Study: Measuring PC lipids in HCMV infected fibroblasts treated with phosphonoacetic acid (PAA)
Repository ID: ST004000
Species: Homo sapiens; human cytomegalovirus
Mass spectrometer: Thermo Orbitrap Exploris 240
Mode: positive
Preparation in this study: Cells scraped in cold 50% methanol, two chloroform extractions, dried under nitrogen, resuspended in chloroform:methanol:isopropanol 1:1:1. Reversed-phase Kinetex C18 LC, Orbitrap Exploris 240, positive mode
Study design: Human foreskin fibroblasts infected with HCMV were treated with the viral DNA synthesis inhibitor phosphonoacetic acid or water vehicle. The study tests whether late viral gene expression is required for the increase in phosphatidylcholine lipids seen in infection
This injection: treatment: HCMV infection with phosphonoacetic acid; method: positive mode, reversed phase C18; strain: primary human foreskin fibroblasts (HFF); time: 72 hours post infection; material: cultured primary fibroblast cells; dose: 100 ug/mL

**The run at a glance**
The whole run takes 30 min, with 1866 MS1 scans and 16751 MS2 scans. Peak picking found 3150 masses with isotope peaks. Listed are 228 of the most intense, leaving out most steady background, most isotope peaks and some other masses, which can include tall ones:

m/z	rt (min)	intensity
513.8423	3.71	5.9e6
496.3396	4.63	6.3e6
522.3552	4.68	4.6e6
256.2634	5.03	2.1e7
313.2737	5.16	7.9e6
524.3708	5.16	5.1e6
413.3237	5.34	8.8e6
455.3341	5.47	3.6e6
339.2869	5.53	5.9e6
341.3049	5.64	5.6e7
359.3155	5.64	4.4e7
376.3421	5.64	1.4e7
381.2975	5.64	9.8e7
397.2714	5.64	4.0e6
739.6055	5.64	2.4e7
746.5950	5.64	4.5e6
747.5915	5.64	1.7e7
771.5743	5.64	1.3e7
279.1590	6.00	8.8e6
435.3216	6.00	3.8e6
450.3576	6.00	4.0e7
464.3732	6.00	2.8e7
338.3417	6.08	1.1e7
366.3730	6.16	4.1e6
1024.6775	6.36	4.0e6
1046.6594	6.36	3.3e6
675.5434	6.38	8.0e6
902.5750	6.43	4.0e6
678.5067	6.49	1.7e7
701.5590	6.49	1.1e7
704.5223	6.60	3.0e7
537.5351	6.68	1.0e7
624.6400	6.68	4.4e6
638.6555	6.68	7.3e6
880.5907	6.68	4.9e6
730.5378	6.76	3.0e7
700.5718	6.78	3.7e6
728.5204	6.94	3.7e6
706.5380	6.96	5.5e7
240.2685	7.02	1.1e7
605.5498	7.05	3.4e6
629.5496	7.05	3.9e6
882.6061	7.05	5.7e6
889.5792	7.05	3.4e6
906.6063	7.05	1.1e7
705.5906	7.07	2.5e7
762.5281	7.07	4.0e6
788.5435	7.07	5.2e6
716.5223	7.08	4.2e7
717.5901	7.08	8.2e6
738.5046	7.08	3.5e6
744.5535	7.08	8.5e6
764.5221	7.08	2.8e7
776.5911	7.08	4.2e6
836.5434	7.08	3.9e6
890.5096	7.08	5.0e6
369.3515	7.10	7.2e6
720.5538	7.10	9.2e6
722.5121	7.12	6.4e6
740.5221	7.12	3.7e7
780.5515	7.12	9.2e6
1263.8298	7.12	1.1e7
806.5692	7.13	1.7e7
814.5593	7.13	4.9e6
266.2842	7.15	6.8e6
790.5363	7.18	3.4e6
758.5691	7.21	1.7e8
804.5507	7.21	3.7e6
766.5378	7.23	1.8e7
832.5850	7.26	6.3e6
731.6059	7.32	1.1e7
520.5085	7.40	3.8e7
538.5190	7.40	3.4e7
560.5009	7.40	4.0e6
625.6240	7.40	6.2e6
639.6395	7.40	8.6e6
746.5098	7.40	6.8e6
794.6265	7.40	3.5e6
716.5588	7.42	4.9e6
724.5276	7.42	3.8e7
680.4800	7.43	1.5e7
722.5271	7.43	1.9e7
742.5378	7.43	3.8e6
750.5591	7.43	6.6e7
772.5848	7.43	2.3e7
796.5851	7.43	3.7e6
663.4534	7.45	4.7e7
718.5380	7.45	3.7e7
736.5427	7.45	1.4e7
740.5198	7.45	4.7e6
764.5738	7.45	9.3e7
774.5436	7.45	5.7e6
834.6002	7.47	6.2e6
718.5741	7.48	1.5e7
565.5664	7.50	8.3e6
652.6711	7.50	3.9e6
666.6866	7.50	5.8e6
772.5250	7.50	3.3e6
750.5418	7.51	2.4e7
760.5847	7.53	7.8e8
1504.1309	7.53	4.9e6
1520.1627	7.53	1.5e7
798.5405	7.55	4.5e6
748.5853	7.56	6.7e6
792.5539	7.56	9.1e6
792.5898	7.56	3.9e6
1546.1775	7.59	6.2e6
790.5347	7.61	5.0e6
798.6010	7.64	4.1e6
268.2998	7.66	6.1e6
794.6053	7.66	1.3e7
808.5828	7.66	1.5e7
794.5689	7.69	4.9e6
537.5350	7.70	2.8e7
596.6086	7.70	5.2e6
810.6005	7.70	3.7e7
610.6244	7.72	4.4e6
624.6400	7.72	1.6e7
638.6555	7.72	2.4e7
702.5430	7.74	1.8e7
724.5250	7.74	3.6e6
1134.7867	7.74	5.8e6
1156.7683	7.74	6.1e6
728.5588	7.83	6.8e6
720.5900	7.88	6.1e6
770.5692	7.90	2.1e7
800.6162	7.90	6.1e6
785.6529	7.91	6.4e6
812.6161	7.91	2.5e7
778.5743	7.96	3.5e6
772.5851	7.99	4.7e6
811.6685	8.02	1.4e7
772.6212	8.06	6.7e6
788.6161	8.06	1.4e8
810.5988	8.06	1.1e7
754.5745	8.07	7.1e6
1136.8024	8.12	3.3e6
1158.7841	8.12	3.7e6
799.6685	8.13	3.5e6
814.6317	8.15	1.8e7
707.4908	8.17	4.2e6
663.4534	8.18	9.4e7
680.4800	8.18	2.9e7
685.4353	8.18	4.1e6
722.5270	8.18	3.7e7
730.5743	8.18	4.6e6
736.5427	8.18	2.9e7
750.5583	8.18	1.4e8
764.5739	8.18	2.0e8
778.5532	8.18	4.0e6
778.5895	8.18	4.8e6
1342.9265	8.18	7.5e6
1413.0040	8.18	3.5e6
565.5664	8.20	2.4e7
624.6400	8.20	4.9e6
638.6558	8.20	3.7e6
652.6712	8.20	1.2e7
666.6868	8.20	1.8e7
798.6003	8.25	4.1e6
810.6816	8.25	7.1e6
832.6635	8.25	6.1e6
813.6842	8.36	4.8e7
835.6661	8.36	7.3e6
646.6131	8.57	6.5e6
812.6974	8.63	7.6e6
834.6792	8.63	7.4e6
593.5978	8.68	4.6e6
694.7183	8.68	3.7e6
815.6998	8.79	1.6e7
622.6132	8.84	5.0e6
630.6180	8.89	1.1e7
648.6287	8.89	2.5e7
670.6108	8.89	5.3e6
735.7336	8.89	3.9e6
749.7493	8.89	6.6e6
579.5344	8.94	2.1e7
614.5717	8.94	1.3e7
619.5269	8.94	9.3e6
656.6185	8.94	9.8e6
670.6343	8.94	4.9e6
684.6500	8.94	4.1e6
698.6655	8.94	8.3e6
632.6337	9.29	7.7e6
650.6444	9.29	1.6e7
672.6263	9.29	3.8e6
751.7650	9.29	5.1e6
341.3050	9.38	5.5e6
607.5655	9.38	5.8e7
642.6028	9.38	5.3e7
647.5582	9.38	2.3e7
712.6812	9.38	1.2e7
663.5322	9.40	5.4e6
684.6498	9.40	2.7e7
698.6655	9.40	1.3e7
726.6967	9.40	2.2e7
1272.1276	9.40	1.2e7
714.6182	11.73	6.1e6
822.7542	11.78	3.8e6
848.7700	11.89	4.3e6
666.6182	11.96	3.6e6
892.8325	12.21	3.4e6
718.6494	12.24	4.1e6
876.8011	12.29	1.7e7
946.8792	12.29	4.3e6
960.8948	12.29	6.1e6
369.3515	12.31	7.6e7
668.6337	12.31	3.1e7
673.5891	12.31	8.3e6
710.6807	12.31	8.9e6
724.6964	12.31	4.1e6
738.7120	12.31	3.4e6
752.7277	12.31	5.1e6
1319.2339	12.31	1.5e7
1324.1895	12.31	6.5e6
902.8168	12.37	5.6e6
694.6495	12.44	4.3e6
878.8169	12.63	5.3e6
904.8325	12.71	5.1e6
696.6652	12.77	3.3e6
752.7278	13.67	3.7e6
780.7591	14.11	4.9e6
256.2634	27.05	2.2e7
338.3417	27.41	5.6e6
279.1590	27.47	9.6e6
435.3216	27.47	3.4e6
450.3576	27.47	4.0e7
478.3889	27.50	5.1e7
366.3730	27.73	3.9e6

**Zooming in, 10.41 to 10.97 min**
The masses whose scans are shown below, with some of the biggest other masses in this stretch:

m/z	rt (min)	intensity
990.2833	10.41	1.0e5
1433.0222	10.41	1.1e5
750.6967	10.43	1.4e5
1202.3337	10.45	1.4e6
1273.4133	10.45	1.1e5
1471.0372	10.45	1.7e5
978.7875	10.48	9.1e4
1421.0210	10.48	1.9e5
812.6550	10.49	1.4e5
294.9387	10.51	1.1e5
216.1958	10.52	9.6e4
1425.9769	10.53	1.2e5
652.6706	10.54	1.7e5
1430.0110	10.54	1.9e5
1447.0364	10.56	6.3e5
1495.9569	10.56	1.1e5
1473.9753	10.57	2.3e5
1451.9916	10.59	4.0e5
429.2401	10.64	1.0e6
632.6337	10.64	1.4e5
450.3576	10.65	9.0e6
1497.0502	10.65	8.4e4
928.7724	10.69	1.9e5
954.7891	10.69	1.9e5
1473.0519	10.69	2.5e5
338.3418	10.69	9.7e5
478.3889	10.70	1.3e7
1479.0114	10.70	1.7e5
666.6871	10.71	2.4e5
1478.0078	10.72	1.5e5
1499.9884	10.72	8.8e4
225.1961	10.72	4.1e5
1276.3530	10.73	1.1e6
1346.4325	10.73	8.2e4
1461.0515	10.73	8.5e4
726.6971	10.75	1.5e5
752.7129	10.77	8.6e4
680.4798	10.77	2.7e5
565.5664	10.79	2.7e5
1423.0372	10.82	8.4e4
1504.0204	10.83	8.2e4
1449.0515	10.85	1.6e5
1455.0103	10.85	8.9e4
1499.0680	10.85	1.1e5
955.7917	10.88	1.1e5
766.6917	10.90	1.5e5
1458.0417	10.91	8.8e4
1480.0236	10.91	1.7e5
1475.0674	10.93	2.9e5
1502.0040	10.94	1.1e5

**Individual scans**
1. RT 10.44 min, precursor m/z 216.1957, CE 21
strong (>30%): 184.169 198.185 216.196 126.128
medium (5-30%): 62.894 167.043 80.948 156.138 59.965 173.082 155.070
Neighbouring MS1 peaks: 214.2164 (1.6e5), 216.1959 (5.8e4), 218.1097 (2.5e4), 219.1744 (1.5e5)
C12H26NO2+; most likely C12H25NO2 as [M+H]+. No structure assigned.
Annotated peaks: 126.128 C8H16N+ (loss of C4H10O2) | 156.138 C9H18NO+ (loss of C3H8O) | 184.169 C11H22NO+ (loss of CH4O) | 198.185 C12H24NO+ (loss of H2O) | 216.196 precursor

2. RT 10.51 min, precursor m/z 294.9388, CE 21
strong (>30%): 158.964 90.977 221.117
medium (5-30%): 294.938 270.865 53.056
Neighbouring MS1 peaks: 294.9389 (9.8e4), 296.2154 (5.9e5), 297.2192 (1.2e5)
Likely salt cluster ion.

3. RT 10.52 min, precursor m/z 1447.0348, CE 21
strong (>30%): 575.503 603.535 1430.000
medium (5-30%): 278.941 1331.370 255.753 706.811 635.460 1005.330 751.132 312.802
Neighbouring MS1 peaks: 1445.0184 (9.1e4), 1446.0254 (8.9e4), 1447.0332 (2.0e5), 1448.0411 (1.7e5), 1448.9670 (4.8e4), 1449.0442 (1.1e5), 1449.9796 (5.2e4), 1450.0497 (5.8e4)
Ion formula C79H150NO17P2+; adduct and structure open. Some main peaks are unassigned, so the spectrum may be mixed.

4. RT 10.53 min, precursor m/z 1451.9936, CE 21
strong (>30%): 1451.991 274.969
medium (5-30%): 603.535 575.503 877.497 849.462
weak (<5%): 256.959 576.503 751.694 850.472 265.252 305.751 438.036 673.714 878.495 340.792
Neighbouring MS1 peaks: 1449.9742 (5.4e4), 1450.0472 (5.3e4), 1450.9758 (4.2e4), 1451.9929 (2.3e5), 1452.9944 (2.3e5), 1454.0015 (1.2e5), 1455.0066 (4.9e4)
Elutes with scan 3, and the two masses fit one molecule, C79H146O17P2, as [M+NH4]+ there and [M+Na]+ here. The ion is then C79H146NaO17P2+.

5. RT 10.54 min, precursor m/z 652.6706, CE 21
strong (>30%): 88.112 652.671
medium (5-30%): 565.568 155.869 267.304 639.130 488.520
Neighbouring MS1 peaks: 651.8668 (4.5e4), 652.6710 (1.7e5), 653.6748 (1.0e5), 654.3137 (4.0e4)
Candidate ion formulas, none certain: C41H86N3O2+ 0.20.

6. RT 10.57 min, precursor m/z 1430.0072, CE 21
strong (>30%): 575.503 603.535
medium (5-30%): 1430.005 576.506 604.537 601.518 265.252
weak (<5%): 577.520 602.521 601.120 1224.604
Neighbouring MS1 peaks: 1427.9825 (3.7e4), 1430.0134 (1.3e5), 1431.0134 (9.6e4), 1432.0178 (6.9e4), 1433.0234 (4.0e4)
Elutes with scan 3, and the two masses fit one molecule, C79H146O17P2, as [M+NH4]+ there and [M+H]+ here. So this ion is probably C79H147O17P2+.

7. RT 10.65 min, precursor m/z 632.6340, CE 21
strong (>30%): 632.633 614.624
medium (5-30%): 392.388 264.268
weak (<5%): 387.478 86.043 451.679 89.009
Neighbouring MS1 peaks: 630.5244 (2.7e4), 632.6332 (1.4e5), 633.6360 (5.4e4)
Ion formula C42H82NO2+; adduct and structure open.
Annotated peaks: 264.268 C18H34N+ | 392.388 C26H50NO+ | 614.624 C42H80NO+ (loss of H2O) | 632.633 precursor

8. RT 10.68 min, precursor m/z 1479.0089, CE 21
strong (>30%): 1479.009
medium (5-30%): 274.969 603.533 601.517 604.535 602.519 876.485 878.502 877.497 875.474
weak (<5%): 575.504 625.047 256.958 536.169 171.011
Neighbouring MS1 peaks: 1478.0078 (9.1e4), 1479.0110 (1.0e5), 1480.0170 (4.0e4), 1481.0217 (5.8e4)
Best ion formula, uncertain: C81H148NaO17P2+. What was isolated is the M+1 isotope of that ion.

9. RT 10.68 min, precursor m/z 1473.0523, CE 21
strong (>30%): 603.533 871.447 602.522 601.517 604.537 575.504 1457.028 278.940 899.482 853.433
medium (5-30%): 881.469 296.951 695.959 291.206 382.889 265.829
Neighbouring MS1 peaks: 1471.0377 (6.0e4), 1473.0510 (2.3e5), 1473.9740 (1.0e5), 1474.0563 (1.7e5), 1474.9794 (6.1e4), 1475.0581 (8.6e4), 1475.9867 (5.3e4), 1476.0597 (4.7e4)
Best ion formula, uncertain: C81H152NO17P2+. Some main peaks are unassigned, so the spectrum may be mixed.

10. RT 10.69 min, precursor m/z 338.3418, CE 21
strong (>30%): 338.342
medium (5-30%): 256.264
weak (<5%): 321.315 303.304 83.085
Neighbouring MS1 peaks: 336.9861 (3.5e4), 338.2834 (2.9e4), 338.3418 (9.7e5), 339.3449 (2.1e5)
C22H44NO+; most likely C22H43NO as [M+H]+. No structure assigned.
Structure candidates for C22H43NO [M+H]+, most likely first: N-cyclohexylhexadecanamide, CCCCCCCCCCCCCCCC(=O)NC1CCCCC1 11% | something else 89%
Annotated peaks: 83.085 C6H11+ | 256.264 C16H34NO+ (loss of C6H10) | 303.304 C22H39+ (loss of H2O + NH3) | 321.315 C22H41O+ (loss of NH3) | 338.342 precursor

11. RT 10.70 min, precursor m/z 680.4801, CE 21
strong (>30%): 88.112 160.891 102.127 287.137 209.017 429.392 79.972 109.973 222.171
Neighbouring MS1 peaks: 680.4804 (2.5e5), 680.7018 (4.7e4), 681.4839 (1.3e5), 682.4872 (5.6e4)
Ion formula C42H67NO4P+; adduct and structure open. This ion alone may not settle the call.

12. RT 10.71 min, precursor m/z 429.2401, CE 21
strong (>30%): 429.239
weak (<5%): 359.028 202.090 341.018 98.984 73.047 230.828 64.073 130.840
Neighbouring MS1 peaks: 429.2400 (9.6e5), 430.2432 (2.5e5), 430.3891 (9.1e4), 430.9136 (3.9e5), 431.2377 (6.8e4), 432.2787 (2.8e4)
Likely siloxane background ion. A better scan would help confirm this.

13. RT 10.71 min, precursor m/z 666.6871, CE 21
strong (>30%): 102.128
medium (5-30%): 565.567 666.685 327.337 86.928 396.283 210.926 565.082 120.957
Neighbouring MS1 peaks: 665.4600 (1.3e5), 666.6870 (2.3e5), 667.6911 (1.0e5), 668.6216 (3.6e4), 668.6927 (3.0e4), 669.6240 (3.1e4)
Candidate ion formulas, none certain: C42H88N3O2+ 0.38.

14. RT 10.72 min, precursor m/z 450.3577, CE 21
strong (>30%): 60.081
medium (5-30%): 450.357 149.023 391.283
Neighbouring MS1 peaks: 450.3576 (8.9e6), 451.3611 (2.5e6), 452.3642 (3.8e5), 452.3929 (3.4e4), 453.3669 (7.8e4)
Ion formula C27H48NO4+; adduct and structure open.
Annotated peaks: 60.081 C3H10N+ | 149.023 C8H5O3+ | 391.283 C24H39O4+ (loss of C3H9N) | 450.357 precursor

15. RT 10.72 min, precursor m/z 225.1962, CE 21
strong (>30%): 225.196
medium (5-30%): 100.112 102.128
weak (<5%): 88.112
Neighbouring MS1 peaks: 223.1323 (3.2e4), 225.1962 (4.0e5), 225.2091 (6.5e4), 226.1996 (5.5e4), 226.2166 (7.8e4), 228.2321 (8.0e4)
C13H24N2O, seen as [M+H]+; assigned to Dicyclohexylurea, O=C(NC1CCCCC1)NC1CCCCC1. Likely class: Organic carbonic acids and derivatives.
Structure candidates for C13H24N2O [M+H]+, most likely first: Dicyclohexylurea, O=C(NC1CCCCC1)NC1CCCCC1 92% | something else 8%
Annotated peaks: 88.112 C5H14N+ | 100.112 C6H14N+ | 102.128 C6H16N+ | 225.196 precursor

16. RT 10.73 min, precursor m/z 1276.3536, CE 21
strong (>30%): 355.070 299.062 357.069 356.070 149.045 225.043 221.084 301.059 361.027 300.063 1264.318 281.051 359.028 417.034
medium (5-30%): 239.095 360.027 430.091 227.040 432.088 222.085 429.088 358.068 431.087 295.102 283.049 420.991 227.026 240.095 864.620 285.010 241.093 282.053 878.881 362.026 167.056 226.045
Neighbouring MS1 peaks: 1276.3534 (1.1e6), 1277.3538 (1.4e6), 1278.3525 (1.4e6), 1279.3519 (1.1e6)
No confident match or formula.

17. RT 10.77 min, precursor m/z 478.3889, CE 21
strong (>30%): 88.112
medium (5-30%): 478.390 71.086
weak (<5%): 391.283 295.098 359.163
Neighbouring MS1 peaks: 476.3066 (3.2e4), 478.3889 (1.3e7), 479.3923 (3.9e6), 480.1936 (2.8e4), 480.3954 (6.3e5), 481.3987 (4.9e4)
Best ion formula, uncertain: C29H52NO4+.
Annotated peaks: 71.086 C5H11+ | 88.112 C5H14N+ | 478.390 precursor

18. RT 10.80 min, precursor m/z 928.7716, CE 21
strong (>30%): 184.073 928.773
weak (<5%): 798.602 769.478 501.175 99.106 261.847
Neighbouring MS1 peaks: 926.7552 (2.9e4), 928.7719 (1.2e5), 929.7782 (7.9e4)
Level 3: PC 46:1 | C54H106NO8P | [M+H]+.
Annotated peaks: 184.073 C5H15NO4P+ | 928.773 precursor

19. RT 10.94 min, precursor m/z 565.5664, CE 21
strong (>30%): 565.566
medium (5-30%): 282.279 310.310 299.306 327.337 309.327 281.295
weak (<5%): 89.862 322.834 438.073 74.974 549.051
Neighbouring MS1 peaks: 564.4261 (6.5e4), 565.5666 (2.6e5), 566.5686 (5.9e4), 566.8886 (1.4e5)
Ion formula C36H73N2O2+; adduct and structure open.
Annotated peaks: 281.295 C18H37N2+ | 282.279 C18H36NO+ | 299.306 C18H39N2O+ | 309.327 C20H41N2+ | 310.310 C20H40NO+ | 327.337 C20H43N2O+ | 565.566 precursor

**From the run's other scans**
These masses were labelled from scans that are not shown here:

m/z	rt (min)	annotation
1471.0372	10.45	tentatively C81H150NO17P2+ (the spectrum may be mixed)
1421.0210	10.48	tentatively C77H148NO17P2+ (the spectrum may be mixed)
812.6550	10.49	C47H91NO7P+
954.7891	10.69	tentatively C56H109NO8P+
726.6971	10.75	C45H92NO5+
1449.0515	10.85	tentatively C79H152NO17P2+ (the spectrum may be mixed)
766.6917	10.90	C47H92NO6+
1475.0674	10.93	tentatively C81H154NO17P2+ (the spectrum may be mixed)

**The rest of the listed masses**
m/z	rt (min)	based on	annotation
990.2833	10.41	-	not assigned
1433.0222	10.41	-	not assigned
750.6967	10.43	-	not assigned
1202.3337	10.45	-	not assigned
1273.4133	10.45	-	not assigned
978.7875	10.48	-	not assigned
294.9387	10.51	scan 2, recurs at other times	probably a salt cluster ion (perhaps background, or a peak's tail)
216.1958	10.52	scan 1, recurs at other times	probably C12H25NO2 [M+H]+ (perhaps background, or a peak's tail)
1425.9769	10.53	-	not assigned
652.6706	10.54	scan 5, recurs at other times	not assigned (perhaps background, or a peak's tail)
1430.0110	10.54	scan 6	probably C79H147O17P2+ (the spectrum may be mixed)
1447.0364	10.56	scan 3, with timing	probably [M+NH4]+ of the molecule that gives 1451.9916 (C79H146O17P2)
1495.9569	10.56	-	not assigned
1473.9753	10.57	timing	probably [M+2Na-H]+ of the molecule that gives 1451.9916 (C79H146O17P2)
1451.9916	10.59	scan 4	probably C79H146O17P2 [M+Na]+
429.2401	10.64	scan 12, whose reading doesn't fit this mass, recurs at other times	not assigned (perhaps background, or a peak's tail)
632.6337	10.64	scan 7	C42H82NO2+
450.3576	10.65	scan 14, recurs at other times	C27H48NO4+ (perhaps background, or a peak's tail)
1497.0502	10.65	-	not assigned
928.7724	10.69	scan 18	PC 46:1, C54H106NO8P [M+H]+
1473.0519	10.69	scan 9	tentatively C81H152NO17P2+ (the spectrum may be mixed), which with 1478.0078 and 1499.9884 fits [M+NH4]+ of C81H148O17P2
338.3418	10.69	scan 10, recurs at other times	probably C22H43NO [M+H]+ (perhaps background, or a peak's tail)
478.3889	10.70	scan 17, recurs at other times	tentatively C29H52NO4+ (perhaps background, or a peak's tail)
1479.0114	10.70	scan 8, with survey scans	probably an isotope peak of 1478.0078
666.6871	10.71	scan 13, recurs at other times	not assigned (perhaps background, or a peak's tail)
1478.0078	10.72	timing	probably [M+Na]+ of the molecule that gives 1473.0519 (tentatively C81H148O17P2)
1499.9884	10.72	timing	probably [M+2Na-H]+ of the molecule that gives 1473.0519 (tentatively C81H148O17P2)
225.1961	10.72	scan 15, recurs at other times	Dicyclohexylurea, C13H24N2O [M+H]+, usually a lab contaminant (perhaps background, or a peak's tail)
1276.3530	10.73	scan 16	not assigned
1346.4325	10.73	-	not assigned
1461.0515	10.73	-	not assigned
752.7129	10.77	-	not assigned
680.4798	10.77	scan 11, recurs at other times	probably C42H67NO4P+ (perhaps background, or a peak's tail)
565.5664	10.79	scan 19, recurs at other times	C36H73N2O2+ (perhaps background, or a peak's tail)
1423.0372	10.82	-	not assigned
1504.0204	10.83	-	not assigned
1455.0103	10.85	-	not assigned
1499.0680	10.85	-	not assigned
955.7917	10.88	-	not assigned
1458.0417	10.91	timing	probably [M+H]+ of the molecule that gives 1475.0674 (tentatively C81H150O17P2)
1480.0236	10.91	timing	probably [M+Na]+ of the molecule that gives 1475.0674 (tentatively C81H150O17P2)
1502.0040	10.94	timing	probably [M+2Na-H]+ of the molecule that gives 1475.0674 (tentatively C81H150O17P2)

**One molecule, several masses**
- At 10.59 min, 3 masses probably come from one molecule, C79H146O17P2: 1451.9916 [M+Na]+, 1447.0364 [M+NH4]+ and 1473.9753 [M+2Na-H]+.
- At 10.69 min, 3 masses probably come from one molecule, C81H148O17P2: 1473.0519 [M+NH4]+, 1478.0078 [M+Na]+ and 1499.9884 [M+2Na-H]+.
- At 10.93 min, 4 masses probably come from one molecule, C81H150O17P2: 1475.0674 [M+NH4]+, 1458.0417 [M+H]+, 1480.0236 [M+Na]+ and 1502.0040 [M+2Na-H]+.